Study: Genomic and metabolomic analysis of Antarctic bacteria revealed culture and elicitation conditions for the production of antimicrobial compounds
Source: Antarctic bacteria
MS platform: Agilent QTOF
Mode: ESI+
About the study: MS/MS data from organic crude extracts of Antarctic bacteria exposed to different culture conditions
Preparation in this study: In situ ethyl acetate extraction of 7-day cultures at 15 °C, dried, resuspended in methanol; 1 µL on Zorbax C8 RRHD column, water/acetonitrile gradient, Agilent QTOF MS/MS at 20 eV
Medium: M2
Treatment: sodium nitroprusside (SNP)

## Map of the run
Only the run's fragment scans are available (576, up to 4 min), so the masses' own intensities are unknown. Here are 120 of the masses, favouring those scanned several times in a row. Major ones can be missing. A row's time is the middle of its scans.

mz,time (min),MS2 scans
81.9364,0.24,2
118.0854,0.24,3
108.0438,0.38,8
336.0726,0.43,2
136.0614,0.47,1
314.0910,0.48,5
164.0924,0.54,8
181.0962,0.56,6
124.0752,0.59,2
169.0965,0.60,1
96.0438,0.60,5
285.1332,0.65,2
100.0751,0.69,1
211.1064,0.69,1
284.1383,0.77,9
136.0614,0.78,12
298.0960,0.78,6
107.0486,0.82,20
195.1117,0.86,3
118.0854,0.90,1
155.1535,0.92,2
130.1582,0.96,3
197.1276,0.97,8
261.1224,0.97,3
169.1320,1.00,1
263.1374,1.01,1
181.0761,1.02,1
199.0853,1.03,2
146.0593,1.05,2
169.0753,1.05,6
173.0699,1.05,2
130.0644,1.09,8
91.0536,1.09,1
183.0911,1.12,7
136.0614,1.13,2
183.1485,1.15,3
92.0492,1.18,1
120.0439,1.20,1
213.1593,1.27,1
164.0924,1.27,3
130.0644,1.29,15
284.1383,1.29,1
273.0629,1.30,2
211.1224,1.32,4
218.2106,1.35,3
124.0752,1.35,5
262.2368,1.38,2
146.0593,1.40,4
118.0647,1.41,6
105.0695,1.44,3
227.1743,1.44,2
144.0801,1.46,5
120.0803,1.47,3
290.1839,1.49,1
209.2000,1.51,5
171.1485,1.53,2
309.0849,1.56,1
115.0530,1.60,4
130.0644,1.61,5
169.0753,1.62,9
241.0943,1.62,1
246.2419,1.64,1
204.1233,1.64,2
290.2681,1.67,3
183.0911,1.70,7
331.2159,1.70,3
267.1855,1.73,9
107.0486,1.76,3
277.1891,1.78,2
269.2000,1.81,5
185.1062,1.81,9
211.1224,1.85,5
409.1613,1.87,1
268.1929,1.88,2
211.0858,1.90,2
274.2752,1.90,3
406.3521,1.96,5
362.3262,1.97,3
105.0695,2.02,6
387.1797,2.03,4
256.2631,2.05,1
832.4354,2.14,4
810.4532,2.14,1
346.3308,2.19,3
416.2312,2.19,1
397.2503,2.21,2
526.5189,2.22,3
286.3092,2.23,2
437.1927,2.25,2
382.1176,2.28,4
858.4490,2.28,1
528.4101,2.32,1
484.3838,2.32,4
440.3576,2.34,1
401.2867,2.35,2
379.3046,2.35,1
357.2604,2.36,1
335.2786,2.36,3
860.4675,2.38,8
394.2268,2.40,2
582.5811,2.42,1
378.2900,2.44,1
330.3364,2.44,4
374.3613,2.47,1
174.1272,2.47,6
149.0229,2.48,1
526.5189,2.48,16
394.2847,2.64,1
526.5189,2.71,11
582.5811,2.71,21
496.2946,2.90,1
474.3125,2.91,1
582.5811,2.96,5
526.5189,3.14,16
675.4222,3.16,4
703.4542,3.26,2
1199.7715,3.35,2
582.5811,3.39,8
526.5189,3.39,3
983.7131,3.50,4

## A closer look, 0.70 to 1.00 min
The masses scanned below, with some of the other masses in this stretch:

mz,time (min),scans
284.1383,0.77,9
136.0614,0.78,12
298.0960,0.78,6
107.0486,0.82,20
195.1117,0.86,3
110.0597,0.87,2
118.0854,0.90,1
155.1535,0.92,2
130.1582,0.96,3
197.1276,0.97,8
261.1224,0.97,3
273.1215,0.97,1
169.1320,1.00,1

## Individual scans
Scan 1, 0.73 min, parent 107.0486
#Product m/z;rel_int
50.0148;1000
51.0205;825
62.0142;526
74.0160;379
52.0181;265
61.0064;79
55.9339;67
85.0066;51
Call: Composition C7H7O+; not identified further. Confidence 0.99.

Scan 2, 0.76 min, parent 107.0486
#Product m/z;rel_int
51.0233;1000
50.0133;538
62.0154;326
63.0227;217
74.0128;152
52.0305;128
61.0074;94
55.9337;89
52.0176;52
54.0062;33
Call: Composition C7H7O+; not identified further. Confidence 0.99.
Peak assignments:
  51.0233 = C4H3+
  63.0227 = C5H3+

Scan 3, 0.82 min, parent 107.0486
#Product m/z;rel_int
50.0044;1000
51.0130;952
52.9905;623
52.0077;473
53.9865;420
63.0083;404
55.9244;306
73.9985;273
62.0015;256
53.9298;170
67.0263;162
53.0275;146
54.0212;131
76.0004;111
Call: Tentative composition C7H7O+. This scan alone may not settle the call. Some main peaks are unassigned, so the spectrum may be mixed.

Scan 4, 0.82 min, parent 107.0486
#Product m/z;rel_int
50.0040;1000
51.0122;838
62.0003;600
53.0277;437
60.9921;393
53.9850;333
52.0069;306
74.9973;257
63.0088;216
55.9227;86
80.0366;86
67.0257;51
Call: Tentative composition C7H7O+. This scan alone may not settle the call. Some main peaks are unassigned, so the spectrum may be mixed.

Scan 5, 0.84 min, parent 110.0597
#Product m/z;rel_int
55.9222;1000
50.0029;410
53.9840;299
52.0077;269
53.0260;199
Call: Likely formula C6H7NO ([M+H]+, ion C6H8NO+). Some main peaks are unassigned, so the spectrum may be mixed.

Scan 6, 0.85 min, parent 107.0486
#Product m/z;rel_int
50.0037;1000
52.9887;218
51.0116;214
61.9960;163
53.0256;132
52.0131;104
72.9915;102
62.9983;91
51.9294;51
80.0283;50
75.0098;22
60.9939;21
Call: Composition C7H7O+; not identified further. This scan alone may not settle the call. Some main peaks are unassigned, so the spectrum may be mixed.

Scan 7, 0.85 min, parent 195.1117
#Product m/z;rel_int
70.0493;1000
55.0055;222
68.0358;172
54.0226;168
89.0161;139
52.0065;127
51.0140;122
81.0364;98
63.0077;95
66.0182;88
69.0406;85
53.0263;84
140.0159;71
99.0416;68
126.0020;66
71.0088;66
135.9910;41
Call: Tentative composition C10H15N2O2+. Some main peaks are unassigned, so the spectrum may be mixed.

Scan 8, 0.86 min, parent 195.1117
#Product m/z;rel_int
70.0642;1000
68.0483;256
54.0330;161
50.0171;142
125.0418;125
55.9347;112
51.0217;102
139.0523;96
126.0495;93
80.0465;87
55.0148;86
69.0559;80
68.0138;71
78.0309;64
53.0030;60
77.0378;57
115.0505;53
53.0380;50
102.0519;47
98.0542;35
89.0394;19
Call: Tentatively O=C1C2CCCN2C(=O)C2CCCN12 or a related isomer (C10H14N2O2, [M+H]+). Confidence 0.58.
Peak assignments:
  51.0217 = C4H3+
  53.0030 = C3HO+
  53.0380 = C4H5+
  54.0330 = C3H4N+
  68.0138 = C3H2NO+
  68.0483 = C4H6N+
  70.0642 = C4H8N+
  77.0378 = C6H5+
  115.0505 = C4H7N2O2+

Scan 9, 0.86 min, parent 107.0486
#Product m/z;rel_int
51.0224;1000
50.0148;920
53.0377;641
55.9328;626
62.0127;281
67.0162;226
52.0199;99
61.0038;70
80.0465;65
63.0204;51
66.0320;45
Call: Composition C7H7O+; not identified further. Confidence 0.99.
Peak assignments:
  51.0224 = C4H3+
  53.0377 = C4H5+
  67.0162 = C4H3O+

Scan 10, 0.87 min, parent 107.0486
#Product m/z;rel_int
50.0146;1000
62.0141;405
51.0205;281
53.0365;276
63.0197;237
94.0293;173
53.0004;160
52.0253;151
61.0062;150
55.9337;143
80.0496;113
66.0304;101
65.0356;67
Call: Composition C7H7O+; not identified further. This scan alone may not settle the call. Some main peaks are unassigned, so the spectrum may be mixed.

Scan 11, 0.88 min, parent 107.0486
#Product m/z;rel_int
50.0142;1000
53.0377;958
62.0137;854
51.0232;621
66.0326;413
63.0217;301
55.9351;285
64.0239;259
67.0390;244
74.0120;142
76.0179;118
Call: Composition C7H7O+; not identified further. Confidence 0.98.
Peak assignments:
  51.0232 = C4H3+
  53.0377 = C4H5+
  63.0217 = C5H3+

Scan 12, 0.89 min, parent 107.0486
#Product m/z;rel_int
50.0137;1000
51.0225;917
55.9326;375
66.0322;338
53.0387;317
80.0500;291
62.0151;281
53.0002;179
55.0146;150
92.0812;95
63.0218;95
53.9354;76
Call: Composition C7H7O+; not identified further. Confidence 0.99.
Peak assignments:
  51.0225 = C4H3+
  53.0387 = C4H5+
  63.0218 = C5H3+

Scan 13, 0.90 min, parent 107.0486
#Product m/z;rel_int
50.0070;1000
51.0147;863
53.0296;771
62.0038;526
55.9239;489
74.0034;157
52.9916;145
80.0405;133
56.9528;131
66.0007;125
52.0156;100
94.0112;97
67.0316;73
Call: Tentative composition C7H7O+. This scan alone may not settle the call. Some main peaks are unassigned, so the spectrum may be mixed.

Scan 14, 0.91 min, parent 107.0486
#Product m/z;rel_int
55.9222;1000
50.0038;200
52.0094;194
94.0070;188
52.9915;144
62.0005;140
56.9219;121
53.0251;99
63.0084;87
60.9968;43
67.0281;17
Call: Tentative composition C7H7O+. This scan alone may not settle the call. Some main peaks are unassigned, so the spectrum may be mixed.

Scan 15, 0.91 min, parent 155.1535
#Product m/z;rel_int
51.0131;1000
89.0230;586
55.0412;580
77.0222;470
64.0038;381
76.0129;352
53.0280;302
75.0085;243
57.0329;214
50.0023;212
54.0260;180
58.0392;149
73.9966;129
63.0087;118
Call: Tentative composition C9H19N2+. This scan alone may not settle the call. Some main peaks are unassigned, so the spectrum may be mixed.

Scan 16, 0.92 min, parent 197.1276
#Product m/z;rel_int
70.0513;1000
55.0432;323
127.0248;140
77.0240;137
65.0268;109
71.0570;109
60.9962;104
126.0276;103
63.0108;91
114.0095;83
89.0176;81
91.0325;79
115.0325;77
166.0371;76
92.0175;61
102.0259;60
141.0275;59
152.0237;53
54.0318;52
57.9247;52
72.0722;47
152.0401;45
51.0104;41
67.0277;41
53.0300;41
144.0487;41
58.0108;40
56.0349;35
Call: Tentative composition C10H17N2O2+. Confidence 0.55.
Peak assignments:
  67.0277 = C3H3N2+

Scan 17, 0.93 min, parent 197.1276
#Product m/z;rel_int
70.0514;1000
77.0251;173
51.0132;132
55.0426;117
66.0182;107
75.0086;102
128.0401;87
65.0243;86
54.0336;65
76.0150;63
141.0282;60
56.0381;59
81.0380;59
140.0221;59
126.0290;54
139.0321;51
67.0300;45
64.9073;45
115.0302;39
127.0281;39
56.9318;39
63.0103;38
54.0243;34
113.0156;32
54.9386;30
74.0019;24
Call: Tentative composition C10H17N2O2+. This scan alone may not settle the call. Confidence 0.85.
Candidates for C10H16N2O2 [M+H]+, with the chance of each:
  2-(pyrrolidine-1-carbonyl)pyrrolidine-1-carbaldehyde, O=CN1CCCC1C(=O)N1CCCC1 (13%)
  something else (87%)
Peak assignments:
  54.0336 = C3H4N+
  67.0300 = C3H3N2+

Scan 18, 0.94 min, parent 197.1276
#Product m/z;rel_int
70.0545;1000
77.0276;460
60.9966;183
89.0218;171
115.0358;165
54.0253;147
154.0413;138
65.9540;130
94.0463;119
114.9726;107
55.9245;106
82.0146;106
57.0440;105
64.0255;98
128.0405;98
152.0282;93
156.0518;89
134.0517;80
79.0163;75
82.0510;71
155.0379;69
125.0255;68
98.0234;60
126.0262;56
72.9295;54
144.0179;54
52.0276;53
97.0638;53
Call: Tentative composition C10H17N2O2+. This scan alone may not settle the call. Some main peaks are unassigned, so the spectrum may be mixed.

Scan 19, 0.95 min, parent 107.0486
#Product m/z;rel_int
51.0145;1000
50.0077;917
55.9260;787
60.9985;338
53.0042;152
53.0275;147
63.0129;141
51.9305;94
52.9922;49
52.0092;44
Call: Tentative composition C7H7O+. Some main peaks are unassigned, so the spectrum may be mixed.

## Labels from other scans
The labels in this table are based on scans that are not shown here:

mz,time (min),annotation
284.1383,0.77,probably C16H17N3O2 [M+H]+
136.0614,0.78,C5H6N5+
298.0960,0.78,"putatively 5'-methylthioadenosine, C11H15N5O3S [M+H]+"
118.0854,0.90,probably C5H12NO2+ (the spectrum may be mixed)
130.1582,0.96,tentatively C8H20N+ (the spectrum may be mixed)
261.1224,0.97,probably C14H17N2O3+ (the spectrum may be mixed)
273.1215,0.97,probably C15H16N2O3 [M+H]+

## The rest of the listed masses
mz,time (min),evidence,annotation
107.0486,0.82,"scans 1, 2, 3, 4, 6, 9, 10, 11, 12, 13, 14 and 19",C7H7O+
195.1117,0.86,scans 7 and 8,"tentatively O=C1C2CCCN2C(=O)C2CCCN12 or an isomer, C10H14N2O2 [M+H]+"
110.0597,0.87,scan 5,probably C6H7NO [M+H]+ (the spectrum may be mixed)
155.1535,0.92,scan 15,tentatively C9H19N2+ (the spectrum may be mixed)
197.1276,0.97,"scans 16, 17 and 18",tentatively C10H17N2O2+
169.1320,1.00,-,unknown